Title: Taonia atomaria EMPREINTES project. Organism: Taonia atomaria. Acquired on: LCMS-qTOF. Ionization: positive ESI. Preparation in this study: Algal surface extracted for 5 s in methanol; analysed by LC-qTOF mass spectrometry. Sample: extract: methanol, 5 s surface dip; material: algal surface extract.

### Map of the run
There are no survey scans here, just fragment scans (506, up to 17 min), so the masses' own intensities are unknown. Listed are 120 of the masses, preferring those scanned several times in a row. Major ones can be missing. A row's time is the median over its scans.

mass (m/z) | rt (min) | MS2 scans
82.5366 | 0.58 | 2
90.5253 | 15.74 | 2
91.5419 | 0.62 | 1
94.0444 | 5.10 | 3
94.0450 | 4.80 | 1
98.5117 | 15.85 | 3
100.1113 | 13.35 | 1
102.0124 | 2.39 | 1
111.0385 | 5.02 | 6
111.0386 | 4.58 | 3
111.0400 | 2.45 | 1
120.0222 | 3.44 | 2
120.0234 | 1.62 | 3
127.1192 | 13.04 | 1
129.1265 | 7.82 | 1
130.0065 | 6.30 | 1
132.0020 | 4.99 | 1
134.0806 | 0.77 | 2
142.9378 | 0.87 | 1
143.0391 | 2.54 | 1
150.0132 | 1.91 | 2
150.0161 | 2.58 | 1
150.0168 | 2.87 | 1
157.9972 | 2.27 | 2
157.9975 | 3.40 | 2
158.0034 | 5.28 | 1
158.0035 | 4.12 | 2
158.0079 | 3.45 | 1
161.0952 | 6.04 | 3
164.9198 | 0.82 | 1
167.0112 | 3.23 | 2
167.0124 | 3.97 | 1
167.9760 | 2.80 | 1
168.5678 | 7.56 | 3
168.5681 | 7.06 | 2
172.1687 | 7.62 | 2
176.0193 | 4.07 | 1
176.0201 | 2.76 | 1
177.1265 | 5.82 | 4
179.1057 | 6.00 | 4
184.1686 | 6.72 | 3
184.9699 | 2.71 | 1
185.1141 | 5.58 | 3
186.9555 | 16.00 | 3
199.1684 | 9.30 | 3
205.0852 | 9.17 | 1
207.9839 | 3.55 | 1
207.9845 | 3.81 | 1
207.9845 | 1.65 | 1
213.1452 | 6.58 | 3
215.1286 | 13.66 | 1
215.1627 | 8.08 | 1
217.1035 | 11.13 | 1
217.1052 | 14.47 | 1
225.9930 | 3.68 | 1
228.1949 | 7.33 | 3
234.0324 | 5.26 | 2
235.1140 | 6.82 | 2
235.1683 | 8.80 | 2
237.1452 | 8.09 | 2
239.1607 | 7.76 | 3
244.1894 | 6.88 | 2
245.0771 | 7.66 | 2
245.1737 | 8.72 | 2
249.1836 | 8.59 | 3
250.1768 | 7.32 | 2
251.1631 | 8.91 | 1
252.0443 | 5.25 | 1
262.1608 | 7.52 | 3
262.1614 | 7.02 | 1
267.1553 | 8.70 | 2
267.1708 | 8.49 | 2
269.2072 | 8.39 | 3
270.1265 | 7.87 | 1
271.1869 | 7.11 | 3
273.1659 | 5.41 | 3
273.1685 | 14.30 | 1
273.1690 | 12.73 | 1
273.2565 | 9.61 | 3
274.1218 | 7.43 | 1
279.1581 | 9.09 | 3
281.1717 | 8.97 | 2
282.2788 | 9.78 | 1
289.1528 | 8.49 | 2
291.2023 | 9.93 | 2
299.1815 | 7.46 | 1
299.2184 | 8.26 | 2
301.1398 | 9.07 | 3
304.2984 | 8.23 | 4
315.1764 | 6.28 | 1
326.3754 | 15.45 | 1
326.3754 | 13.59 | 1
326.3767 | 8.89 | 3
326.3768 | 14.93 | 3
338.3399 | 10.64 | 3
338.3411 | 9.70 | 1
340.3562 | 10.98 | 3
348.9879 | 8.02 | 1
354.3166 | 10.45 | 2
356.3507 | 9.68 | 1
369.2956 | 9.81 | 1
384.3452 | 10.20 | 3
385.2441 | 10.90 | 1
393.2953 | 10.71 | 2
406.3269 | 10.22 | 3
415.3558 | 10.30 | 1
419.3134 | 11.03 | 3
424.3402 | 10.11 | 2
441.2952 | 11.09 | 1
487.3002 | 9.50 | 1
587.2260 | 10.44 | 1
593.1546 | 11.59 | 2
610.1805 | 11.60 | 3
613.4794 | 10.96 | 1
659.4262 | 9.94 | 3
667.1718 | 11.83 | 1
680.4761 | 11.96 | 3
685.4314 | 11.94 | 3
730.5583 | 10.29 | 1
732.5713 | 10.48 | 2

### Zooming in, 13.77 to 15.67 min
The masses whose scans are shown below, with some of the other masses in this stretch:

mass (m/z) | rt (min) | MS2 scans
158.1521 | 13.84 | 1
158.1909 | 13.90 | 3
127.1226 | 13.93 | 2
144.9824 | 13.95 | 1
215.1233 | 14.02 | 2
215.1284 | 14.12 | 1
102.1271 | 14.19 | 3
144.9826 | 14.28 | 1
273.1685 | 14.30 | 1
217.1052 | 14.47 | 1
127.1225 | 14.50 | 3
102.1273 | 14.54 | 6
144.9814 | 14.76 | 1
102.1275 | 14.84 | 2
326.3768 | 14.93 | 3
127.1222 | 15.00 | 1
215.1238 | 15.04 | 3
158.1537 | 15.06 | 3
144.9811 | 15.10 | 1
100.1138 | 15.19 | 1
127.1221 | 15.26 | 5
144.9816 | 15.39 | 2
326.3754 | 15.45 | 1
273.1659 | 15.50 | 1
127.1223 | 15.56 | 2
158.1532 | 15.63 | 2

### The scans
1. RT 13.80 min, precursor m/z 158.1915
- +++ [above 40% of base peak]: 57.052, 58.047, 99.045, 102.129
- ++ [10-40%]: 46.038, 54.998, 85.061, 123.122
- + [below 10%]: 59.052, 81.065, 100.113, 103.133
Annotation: Mass differences fit C4H8 to 102.129. Small ions: 100.113 C6H14N+.

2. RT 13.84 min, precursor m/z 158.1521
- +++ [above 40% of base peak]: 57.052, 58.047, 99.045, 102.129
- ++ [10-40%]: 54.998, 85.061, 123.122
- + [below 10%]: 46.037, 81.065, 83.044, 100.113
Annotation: Tentative composition C9H20NO+. Some main peaks are unassigned, so the spectrum may be mixed.

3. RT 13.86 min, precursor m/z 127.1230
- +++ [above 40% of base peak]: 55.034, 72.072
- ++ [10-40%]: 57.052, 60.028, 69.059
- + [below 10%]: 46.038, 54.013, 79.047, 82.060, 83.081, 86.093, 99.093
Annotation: Tentative composition C7H15N2+. This scan alone may not settle the call. Some main peaks are unassigned, so the spectrum may be mixed.

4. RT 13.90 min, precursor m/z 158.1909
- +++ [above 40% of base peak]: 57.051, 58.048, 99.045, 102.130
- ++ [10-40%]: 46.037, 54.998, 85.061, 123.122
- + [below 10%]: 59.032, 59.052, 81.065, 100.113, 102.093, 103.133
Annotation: Mass differences fit C4H8 to 102.130. Small ions: 100.113 C6H14N+.

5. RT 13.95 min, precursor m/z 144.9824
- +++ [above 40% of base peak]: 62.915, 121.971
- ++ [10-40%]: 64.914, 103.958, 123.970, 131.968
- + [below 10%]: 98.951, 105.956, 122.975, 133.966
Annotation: Tentative composition C5H2N2NaS+. Some main peaks are unassigned, so the spectrum may be mixed.

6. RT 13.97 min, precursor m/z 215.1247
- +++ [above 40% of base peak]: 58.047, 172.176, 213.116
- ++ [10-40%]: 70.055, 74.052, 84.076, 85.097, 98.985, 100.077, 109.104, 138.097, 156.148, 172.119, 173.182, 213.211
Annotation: Mass differences fit HNCO to 172.119.

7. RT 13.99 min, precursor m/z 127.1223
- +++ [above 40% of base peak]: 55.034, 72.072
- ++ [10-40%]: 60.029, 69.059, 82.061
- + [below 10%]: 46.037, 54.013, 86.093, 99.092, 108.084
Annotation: Tentative composition C7H15N2+. Some main peaks are unassigned, so the spectrum may be mixed.

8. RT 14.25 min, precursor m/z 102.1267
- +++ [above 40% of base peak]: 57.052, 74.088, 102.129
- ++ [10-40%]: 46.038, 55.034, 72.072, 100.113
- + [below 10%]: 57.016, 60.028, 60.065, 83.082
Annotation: Tentative composition C6H16N+. Some main peaks are unassigned, so the spectrum may be mixed.

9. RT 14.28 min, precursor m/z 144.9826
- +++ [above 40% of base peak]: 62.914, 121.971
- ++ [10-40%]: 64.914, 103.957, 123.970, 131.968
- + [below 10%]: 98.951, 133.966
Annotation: Likely inorganic or metal-containing ion.

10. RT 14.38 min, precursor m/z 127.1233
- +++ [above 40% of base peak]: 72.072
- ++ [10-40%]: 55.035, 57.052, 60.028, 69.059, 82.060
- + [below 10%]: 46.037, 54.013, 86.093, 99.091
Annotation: Tentative composition C7H15N2+. This scan alone may not settle the call. Some main peaks are unassigned, so the spectrum may be mixed.

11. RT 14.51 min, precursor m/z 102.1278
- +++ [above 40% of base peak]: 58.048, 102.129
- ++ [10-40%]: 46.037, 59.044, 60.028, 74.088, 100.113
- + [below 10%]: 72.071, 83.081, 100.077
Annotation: Tentative composition C6H16N+. This scan alone may not settle the call. Some main peaks are unassigned, so the spectrum may be mixed.

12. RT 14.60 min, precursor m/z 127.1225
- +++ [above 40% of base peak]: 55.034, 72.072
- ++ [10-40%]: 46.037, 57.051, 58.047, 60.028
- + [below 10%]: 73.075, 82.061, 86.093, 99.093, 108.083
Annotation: Tentative composition C7H15N2+. Some main peaks are unassigned, so the spectrum may be mixed.

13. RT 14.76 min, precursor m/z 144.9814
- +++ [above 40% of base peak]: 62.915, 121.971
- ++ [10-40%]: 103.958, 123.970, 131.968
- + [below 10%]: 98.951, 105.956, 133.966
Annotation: Likely inorganic or metal-containing ion.

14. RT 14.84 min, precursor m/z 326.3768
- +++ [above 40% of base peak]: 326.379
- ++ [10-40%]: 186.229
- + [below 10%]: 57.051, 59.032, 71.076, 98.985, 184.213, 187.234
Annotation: Tentative composition C22H48N+. This scan alone may not settle the call.

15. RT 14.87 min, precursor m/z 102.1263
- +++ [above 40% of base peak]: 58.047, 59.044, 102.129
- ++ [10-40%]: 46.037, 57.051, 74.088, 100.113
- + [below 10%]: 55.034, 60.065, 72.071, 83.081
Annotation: Tentative composition C6H16N+. Some main peaks are unassigned, so the spectrum may be mixed.

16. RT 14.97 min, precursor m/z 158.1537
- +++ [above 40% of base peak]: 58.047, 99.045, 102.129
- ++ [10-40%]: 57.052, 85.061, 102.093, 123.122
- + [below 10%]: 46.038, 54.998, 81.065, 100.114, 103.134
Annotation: Composition C9H20NO+; not identified further. This scan alone may not settle the call. Some main peaks are unassigned, so the spectrum may be mixed.

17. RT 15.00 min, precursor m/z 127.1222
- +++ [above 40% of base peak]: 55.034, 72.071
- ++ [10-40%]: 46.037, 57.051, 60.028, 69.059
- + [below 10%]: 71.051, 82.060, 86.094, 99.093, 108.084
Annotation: Tentative composition C7H15N2+. Some main peaks are unassigned, so the spectrum may be mixed.

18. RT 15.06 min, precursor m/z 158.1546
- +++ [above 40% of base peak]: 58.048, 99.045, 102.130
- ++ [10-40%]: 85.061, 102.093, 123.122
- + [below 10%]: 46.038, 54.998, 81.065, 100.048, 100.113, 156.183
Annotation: Mass differences fit C4H8 to 102.093.

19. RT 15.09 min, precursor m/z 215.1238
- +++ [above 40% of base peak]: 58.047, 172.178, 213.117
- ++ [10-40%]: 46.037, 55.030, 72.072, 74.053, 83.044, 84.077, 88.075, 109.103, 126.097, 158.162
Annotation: Small ions: 55.030 C2H3N2+.

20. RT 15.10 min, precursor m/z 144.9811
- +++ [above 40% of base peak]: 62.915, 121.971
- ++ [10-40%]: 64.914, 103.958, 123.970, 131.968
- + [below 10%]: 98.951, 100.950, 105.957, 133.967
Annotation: Likely inorganic or metal-containing ion.

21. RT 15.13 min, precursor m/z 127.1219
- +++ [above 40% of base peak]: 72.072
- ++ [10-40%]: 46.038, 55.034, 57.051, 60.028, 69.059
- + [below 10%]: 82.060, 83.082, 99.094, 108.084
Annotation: Tentative composition C7H15N2+. Some main peaks are unassigned, so the spectrum may be mixed.

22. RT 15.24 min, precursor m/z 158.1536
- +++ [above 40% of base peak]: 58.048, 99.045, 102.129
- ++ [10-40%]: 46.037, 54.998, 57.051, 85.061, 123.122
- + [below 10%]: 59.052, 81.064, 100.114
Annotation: Tentative composition C9H20NO+. This scan alone may not settle the call. Some main peaks are unassigned, so the spectrum may be mixed.

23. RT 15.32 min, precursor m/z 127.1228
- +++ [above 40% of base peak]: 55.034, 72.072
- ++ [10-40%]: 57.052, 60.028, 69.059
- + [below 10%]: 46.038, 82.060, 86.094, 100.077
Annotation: Tentative composition C7H15N2+. Some main peaks are unassigned, so the spectrum may be mixed.

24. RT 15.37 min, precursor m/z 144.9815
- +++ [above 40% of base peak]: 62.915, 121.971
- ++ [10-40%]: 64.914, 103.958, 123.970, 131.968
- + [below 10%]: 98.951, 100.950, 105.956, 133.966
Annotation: Likely inorganic or metal-containing ion.

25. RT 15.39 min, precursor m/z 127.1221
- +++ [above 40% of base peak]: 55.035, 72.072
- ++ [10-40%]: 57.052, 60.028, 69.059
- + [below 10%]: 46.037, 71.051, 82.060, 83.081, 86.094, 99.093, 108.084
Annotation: Tentative composition C7H15N2+. Some main peaks are unassigned, so the spectrum may be mixed.

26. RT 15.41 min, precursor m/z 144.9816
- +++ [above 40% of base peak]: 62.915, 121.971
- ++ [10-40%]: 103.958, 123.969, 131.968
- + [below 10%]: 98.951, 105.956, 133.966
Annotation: Likely inorganic or metal-containing ion.

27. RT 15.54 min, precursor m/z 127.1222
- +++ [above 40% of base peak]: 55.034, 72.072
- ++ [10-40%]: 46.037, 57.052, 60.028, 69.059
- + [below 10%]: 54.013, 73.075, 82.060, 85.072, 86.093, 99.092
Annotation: Tentative composition C7H15N2+. Some main peaks are unassigned, so the spectrum may be mixed.

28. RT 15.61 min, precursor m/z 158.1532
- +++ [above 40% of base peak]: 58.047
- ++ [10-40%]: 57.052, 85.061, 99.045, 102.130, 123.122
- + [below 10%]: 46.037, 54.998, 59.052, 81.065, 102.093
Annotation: Tentative composition C9H20NO+. This scan alone may not settle the call. Some main peaks are unassigned, so the spectrum may be mixed.

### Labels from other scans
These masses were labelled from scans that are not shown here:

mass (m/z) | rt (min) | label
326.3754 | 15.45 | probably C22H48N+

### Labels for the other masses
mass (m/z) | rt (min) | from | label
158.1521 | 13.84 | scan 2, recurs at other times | tentatively C9H20NO+ (the spectrum may be mixed) (perhaps background, or a peak's tail)
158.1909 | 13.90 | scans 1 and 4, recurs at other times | unknown (perhaps background, or a peak's tail)
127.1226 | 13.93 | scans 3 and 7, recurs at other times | tentatively C7H15N2+ (the spectrum may be mixed) (perhaps background, or a peak's tail)
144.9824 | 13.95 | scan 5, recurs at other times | tentatively C5H2N2NaS+ (the spectrum may be mixed) (perhaps background, or a peak's tail)
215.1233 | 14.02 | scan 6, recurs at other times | unknown (perhaps background, or a peak's tail)
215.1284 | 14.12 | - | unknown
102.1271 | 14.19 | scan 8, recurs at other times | tentatively C6H16N+ (the spectrum may be mixed) (perhaps background, or a peak's tail)
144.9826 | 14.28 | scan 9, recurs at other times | probably an inorganic or metal-containing ion (perhaps background, or a peak's tail)
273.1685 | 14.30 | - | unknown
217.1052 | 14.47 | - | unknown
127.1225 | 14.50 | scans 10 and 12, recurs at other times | tentatively C7H15N2+ (the spectrum may be mixed) (perhaps background, or a peak's tail)
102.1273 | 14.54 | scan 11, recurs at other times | tentatively C6H16N+ (the spectrum may be mixed) (perhaps background, or a peak's tail)
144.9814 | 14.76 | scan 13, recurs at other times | probably an inorganic or metal-containing ion (perhaps background, or a peak's tail)
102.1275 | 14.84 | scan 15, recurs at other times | tentatively C6H16N+ (the spectrum may be mixed) (perhaps background, or a peak's tail)
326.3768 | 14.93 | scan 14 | tentatively C22H48N+
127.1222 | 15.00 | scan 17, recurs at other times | tentatively C7H15N2+ (the spectrum may be mixed) (perhaps background, or a peak's tail)
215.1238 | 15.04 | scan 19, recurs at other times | unknown (perhaps background, or a peak's tail)
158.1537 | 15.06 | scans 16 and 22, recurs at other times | probably C9H20NO+ (the spectrum may be mixed) (perhaps background, or a peak's tail)
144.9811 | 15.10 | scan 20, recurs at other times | probably an inorganic or metal-containing ion (perhaps background, or a peak's tail)
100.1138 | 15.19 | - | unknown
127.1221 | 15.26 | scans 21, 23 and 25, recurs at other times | tentatively C7H15N2+ (the spectrum may be mixed) (perhaps background, or a peak's tail)
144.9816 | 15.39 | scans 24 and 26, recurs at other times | probably an inorganic or metal-containing ion (perhaps background, or a peak's tail)
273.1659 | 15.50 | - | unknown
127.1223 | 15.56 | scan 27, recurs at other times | tentatively C7H15N2+ (the spectrum may be mixed) (perhaps background, or a peak's tail)
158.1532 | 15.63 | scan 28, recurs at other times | tentatively C9H20NO+ (the spectrum may be mixed) (perhaps background, or a peak's tail)